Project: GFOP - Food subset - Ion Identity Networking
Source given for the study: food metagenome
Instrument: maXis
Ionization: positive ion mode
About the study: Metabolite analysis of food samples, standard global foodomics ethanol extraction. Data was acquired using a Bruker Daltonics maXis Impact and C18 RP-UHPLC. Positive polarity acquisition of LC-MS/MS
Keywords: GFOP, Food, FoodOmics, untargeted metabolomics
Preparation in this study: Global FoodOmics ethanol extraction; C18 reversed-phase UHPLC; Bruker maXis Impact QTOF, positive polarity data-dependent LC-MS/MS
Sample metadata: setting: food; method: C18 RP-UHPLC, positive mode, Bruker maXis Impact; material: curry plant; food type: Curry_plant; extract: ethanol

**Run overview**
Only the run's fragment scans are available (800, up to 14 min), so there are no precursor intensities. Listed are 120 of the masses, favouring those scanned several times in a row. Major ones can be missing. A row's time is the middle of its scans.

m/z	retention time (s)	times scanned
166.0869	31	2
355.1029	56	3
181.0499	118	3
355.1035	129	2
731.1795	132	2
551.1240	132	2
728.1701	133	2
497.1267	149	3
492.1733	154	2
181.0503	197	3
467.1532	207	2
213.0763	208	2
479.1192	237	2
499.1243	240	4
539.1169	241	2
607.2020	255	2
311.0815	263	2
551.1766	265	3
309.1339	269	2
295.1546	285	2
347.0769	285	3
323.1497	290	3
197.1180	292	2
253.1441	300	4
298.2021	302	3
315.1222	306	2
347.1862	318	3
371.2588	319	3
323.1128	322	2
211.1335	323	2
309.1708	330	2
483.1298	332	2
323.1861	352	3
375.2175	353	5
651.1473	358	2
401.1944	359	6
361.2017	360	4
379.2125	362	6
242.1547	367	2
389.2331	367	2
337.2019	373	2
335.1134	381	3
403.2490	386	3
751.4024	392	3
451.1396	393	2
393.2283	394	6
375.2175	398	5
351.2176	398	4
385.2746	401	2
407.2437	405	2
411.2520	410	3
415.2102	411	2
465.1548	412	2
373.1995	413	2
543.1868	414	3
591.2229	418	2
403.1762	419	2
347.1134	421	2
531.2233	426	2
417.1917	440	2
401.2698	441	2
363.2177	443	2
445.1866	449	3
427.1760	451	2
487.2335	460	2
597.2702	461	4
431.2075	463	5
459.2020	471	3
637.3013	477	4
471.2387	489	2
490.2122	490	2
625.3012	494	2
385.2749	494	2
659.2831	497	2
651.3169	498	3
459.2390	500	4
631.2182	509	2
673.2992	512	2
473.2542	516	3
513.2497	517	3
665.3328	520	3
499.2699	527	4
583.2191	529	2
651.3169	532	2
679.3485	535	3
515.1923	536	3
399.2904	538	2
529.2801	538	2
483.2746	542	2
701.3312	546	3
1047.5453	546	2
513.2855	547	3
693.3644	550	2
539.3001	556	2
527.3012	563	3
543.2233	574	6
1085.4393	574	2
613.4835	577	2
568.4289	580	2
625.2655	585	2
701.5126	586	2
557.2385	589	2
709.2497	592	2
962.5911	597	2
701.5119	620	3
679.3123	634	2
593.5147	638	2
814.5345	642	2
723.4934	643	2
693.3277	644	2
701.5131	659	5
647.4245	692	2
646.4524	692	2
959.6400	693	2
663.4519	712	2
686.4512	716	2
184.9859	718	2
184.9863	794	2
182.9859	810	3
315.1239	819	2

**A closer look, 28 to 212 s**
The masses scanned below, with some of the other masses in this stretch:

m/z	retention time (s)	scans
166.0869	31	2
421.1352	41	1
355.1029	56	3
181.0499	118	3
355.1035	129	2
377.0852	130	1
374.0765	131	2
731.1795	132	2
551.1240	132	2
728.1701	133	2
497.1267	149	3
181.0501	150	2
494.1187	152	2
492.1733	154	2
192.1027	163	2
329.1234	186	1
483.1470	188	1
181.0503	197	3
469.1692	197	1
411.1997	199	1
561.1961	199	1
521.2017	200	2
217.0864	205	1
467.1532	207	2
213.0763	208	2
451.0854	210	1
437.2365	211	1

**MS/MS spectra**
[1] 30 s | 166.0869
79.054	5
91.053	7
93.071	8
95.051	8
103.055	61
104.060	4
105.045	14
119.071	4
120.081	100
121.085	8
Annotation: Neutral formula C9H11NO2 ([M+H]+); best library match Phenylalanine, SMILES c1ccccc1CC(N)C(=O)O. A positional isomer or stereoisomer could give the same spectrum.
Peaks: 79.054 = C6H7+ from *c1ccccc1; 93.071 = C7H9+ from *Cc1ccccc1; 103.055 = C8H7+ (CH5NO2 lost); 120.081 = C8H10N+ phenylalanine immonium

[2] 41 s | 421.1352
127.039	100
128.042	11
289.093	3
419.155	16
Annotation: [M+H]+ of C17H24O12; a weak lead is Cc1occc(=O)c1OC1OC(COC2OCC(O)(CO)C2O)C(O)C(O)C1O or something close to it. Estimated probability 0.61.
Peaks: 127.039 = C6H7O3+
Structure candidates for C17H24O12 [M+H]+, most likely first: Cc1occc(=O)c1OC1OC(COC2OCC(O)(CO)C2O)C(O)C(O)C1O 12%; none of these 88%

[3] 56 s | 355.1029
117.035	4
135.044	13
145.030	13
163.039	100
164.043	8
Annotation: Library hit: Chlorogenic Acid; C16H18O9; [M+H]+; O=C(C=Cc1ccc(O)c(O)c1)OC1CC(O)(C(=O)O)CC(O)C1O. The isomer Cryptochlorogenic acid (O=C(C=Cc1ccc(O)c(O)c1)OC1C(O)CC(O)(C(=O)O)CC1O) fits about as well.
Peaks: 117.035 = C8H5O+; 135.044 = C8H7O2+; 145.030 = C9H5O2+; 163.039 = C9H7O3+ (C7H12O6 lost)

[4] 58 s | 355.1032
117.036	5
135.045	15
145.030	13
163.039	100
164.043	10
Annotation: [M+H]+ of Chlorogenic Acid (C16H18O9); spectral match. O=C(C=Cc1ccc(O)c(O)c1)OC1CC(O)(C(=O)O)CC(O)C1O Ambiguous: Cryptochlorogenic acid (O=C(C=Cc1ccc(O)c(O)c1)OC1C(O)CC(O)(C(=O)O)CC1O) fits too.
Peaks: 135.045 = C8H7O2+; 163.039 = C9H7O3+ (C7H12O6 lost)

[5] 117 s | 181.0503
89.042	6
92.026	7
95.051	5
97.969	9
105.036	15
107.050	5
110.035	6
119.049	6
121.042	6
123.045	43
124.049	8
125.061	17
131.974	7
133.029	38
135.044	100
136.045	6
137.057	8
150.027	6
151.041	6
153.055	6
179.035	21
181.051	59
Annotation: C9H9O4+; most likely C9H8O4 as [M+H]+. No structure assigned. Estimated probability 0.98.
Peaks: 119.049 = C8H7O+ (CH2O3 lost); 123.045 = C7H7O2+ (C2H2O2 lost); 133.029 = C8H5O2+ (CH4O2 lost); 135.044 = C8H7O2+ (CH2O2 lost); 153.055 = C8H9O3+ (CO lost); 181.051 = precursor

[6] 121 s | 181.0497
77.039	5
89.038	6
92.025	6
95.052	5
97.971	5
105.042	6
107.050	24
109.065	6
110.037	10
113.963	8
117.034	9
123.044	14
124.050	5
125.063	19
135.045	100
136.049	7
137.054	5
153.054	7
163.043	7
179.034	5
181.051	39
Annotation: C9H9O4+; most likely C9H8O4 as [M+H]+. No structure assigned. Estimated probability 0.92.
Peaks: 77.039 = C6H5+ (C3H4O4 lost); 107.050 = C7H7O+ (C2H2O3 lost); 109.065 = C7H9O+ (C2O3 lost); 110.037 = C6H6O2+•; 117.034 = C8H5O+ (CH2O2 + H2O lost); 123.044 = C7H7O2+ (C2H2O2 lost); 135.045 = C8H7O2+ (CH2O2 lost); 153.054 = C8H9O3+ (CO lost); 181.051 = precursor

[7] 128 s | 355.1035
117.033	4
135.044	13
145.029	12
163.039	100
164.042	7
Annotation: Putatively Chlorogenic Acid (C16H18O9, [M+H]+): OC1C(O)CC(O)(C(=O)O)CC1OC(=O)C=Cc1ccc(O)c(O)c1 The isomer Cryptochlorogenic acid (O=C(C=Cc1ccc(O)c(O)c1)OC1C(O)CC(O)(C(=O)O)CC1O) fits about as well.
Peaks: 117.033 = C8H5O+; 135.044 = C8H7O2+; 145.029 = C9H5O2+; 163.039 = C9H7O3+ (C7H12O6 lost)

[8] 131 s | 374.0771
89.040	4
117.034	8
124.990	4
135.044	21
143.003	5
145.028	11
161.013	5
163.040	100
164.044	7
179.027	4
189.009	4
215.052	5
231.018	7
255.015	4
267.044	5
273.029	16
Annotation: Formula candidates: C15H15F3N3O3S+, score 0.67. Top candidate: [M+H]+ of C15H14F3N3O3S. If C15H15F3N3O3S+: fragment formulas: 267.044 C14H10F3S+, 145.028 C9H5O2+, 135.044 C8H7O2+, 117.034 C8H5O+.

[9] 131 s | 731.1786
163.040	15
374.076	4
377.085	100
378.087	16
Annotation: Appears at about the same time as scan 7, and together they fit one molecule, C16H18O9, as [M+H]+ there and [2M+Na]+ here. That would make the ion C32H36NaO18+.
Peaks: 163.040 = C9H7O3+; 377.085 = C16H18NaO9+

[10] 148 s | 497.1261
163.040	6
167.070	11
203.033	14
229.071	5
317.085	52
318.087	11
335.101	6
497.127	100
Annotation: C20H26NaO13+; most likely C20H26O13 as [M+Na]+. No structure assigned. Estimated probability 0.95.
Peaks: 163.040 = C9H7O3+; 203.033 = C9H8NaO4+; 229.071 = C10H13O6+; 317.085 = C11H18NaO9+ (C9H8O4 lost); 497.127 = precursor
Structure candidates for C20H26O13 [M+Na]+, most likely first: Caffeic acid [apiosyl-(1->6)-glucosyl] ester, O=C(C=Cc1ccc(O)c(O)c1)OC1OC(COC2OCC(O)(CO)C2O)C(O)C(O)C1O 9%; O=C(C=Cc1ccc(O)c(O)c1)OC1OC(COC2OCC(O)C(O)C2O)C(O)C(O)C1O (in silico) 4%; none of these 87%

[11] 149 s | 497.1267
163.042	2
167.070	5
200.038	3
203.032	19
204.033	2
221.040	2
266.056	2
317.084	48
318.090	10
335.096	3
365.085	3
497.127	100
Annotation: C20H26NaO13+; most likely C20H26O13 as [M+Na]+. No structure assigned. Estimated probability 0.95.
Peaks: 203.032 = C9H8NaO4+; 317.084 = C11H18NaO9+ (C9H8O4 lost); 365.085 = C15H18NaO9+ (C5H8O4 lost); 497.127 = precursor
Structure candidates for C20H26O13 [M+Na]+, most likely first: Caffeic acid [apiosyl-(1->6)-glucosyl] ester, O=C(C=Cc1ccc(O)c(O)c1)OC1OC(COC2OCC(O)(CO)C2O)C(O)C(O)C1O 9%; O=C(C=Cc1ccc(O)c(O)c1)OC1OC(COC2OCC(O)C(O)C2O)C(O)C(O)C1O (in silico) 4%; none of these 87%

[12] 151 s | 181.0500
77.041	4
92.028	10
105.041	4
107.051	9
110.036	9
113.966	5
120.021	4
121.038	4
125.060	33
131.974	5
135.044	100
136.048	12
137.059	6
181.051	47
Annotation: C9H9O4+; most likely C9H8O4 as [M+H]+. No structure assigned. Estimated probability 0.93.
Peaks: 125.060 = C7H9O2+ (C2O2 lost); 135.044 = C8H7O2+ (CH2O2 lost); 137.059 = C8H9O2+ (CO2 lost); 181.051 = precursor

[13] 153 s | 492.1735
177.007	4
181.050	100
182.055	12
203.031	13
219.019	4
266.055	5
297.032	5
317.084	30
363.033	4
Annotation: Elutes with scan 10, and together they fit one molecule, C20H26O13, as [M+Na]+ there and [M+NH4]+ here. So this ion is probably C20H30NO13+.
Peaks: 181.050 = C9H9O4+

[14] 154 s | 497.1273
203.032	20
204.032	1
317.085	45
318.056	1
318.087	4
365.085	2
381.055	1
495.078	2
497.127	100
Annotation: C20H26NaO13+; most likely C20H26O13 as [M+Na]+. No structure assigned. Estimated probability 0.95.
Peaks: 203.032 = C9H8NaO4+; 317.085 = C11H18NaO9+ (C9H8O4 lost); 497.127 = precursor
Structure candidates for C20H26O13 [M+Na]+, most likely first: Caffeic acid [apiosyl-(1->6)-glucosyl] ester, O=C(C=Cc1ccc(O)c(O)c1)OC1OC(COC2OCC(O)(CO)C2O)C(O)C(O)C1O 9%; O=C(C=Cc1ccc(O)c(O)c1)OC1OC(COC2OCC(O)C(O)C2O)C(O)C(O)C1O (in silico) 4%; none of these 87%

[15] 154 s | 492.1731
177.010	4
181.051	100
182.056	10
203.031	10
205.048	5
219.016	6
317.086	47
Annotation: Comes out with scan 10, and the two masses fit one molecule, C20H26O13, as [M+Na]+ there and [M+NH4]+ here. So this ion is probably C20H30NO13+.
Peaks: 181.051 = C9H9O4+; 317.086 = C13H17O9+ (C7H13NO4 lost)

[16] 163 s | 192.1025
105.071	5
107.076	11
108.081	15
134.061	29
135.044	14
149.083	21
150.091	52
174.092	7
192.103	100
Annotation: The ion is C11H14NO2+. Estimated probability 1.00.
Peaks: 105.071 = C8H9+ (C3H5NO2 lost); 108.081 = C7H10N+ (C4H4O2 lost); 134.061 = C8H8NO+ (C3H6O lost); 135.044 = C8H7O2+ (C3H7N lost); 150.091 = C9H12NO+ (C2H2O lost); 174.092 = C11H12NO+ (H2O lost); 192.103 = precursor

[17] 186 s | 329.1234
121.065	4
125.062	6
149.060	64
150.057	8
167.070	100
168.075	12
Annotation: The ion is C15H21O8+. Estimated probability 1.00.
Peaks: 121.065 = C8H9O+; 149.060 = C9H9O2+ (C6H12O6 lost)

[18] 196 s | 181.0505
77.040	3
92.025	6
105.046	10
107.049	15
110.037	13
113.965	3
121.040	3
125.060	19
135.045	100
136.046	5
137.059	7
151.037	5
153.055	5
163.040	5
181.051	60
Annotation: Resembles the [M+H]+ spectrum of Atranol (Cc1cc(O)c(C=O)c(O)c1, m/z 153.0546); the precursor differs by +CO. Likely C9H8O4, observed as [M+H]+. The formula is firmer than the structure.
Peaks: 77.040 = C6H5+ (C3H4O4 lost); 107.049 = C7H7O+ (C2H2O3 lost); 110.037 = C6H6O2+•; 125.060 = C7H9O2+ (C2O2 lost); 135.045 = C8H7O2+ (CH2O2 lost); 153.055 = C8H9O3+ (CO lost); 163.040 = C9H7O3+ (H2O lost); 181.051 = precursor

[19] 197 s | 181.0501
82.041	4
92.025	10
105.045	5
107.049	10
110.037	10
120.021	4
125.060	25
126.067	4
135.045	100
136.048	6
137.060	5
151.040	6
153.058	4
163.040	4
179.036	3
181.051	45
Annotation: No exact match. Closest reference: Atranol, Cc1cc(O)c(C=O)c(O)c1 ([M+H]+ 153.0546), shifted by +27.9949 (+CO). Ion C9H9O4+, neutral C9H8O4. Treat the relationship as a lead only.
Peaks: 107.049 = C7H7O+ (C2H2O3 lost); 110.037 = C6H6O2+•; 125.060 = C7H9O2+ (C2O2 lost); 135.045 = C8H7O2+ (CH2O2 lost); 151.040 = C8H7O3+ (CH2O lost); 163.040 = C9H7O3+ (H2O lost); 181.051 = precursor

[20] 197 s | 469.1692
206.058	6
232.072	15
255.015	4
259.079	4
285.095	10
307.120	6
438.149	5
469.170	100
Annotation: [M+Na]+ of C20H30O11; a weak lead is COc1cc(C=CCO)cc(OC)c1OC(CO)COC1OC(CO)C(O)C(O)C1O or something close to it. A better scan would help confirm this. Estimated probability 0.58.
Peaks: 206.058 = C11H10O4+•; 255.015 = C10H7O8+; 259.079 = C9H16NaO7+; 285.095 = C11H18NaO7+ (C9H12O4 lost); 307.120 = C16H19O6+; 438.149 = C19H27NaO10+•; 469.170 = precursor

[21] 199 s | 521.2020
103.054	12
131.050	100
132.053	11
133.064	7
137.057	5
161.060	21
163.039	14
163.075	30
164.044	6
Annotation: The ion is C26H33O11+. Estimated probability 1.00.
Peaks: 103.054 = C8H7+; 131.050 = C9H7O+; 161.060 = C10H9O2+; 163.039 = C9H7O3+; 163.075 = C10H11O2+

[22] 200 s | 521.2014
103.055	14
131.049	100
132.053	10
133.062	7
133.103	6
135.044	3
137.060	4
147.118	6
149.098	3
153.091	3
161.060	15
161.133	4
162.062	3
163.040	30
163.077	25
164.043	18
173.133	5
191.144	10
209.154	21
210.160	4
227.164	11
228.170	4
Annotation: The ion is C26H33O11+. Estimated probability 0.94.
Peaks: 103.055 = C8H7+; 131.049 = C9H7O+; 137.060 = C8H9O2+; 147.118 = C11H15+; 161.060 = C10H9O2+; 163.040 = C9H7O3+; 163.077 = C10H11O2+; 173.133 = C13H17+; 191.144 = C13H19O+; 209.154 = C13H21O2+; 227.164 = C13H23O3+

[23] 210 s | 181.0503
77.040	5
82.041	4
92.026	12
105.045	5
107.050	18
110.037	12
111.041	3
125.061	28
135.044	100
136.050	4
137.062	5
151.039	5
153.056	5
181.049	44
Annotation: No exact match. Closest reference: Atranol, Cc1cc(O)c(C=O)c(O)c1 ([M+H]+ 153.0546), shifted by +27.9949 (+CO). Formula C9H8O4, [M+H]+. The link is tentative.
Peaks: 107.050 = C7H7O+ (C2H2O3 lost); 110.037 = C6H6O2+•; 125.061 = C7H9O2+ (C2O2 lost); 135.044 = C8H7O2+ (CH2O2 lost); 151.039 = C8H7O3+ (CH2O lost); 153.056 = C8H9O3+ (CO lost); 181.049 = precursor

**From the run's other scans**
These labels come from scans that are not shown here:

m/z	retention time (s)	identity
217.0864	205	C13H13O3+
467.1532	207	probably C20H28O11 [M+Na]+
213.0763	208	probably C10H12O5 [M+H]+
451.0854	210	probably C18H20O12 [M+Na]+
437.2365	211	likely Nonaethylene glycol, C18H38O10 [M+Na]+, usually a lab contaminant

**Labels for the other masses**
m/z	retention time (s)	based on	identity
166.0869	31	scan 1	putatively Phenylalanine, C9H11NO2 [M+H]+
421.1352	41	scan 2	tentatively Cc1occc(=O)c1OC1OC(COC2OCC(O)(CO)C2O)C(O)C(O)C1O or an isomer, C17H24O12 [M+H]+
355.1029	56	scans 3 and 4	putatively Chlorogenic Acid or an isomer, C16H18O9 [M+H]+
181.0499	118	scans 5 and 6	probably C9H8O4 [M+H]+
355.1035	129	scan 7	putatively Chlorogenic Acid or an isomer, C16H18O9 [M+H]+
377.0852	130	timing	probably [M+Na]+ of the molecule that gives 355.1035 (putatively Chlorogenic Acid or an isomer)
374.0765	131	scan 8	no label
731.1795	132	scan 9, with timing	probably [2M+Na]+ of the molecule that gives 355.1035 (putatively Chlorogenic Acid or an isomer)
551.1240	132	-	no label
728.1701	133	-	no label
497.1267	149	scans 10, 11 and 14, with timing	probably [M+Na]+ of the molecule that gives 492.1733 (C20H26O13)
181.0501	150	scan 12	probably C9H8O4 [M+H]+
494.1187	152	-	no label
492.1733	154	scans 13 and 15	probably C20H26O13 [M+NH4]+
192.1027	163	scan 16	C11H14NO2+
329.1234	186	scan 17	C15H21O8+
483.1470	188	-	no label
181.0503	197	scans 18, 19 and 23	probably C9H8O4 [M+H]+
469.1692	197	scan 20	tentatively COc1cc(C=CCO)cc(OC)c1OC(CO)COC1OC(CO)C(O)C(O)C1O or an isomer, C20H30O11 [M+Na]+
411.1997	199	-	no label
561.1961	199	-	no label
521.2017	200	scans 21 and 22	C26H33O11+

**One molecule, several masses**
- At 129 s, 3 masses probably come from one molecule, putatively Chlorogenic Acid or an isomer (C16H18O9): 355.1035 [M+H]+, 377.0852 [M+Na]+ and 731.1795 [2M+Na]+.
- At 154 s, 2 masses probably come from one molecule, C20H26O13: 492.1733 [M+NH4]+ and 497.1267 [M+Na]+.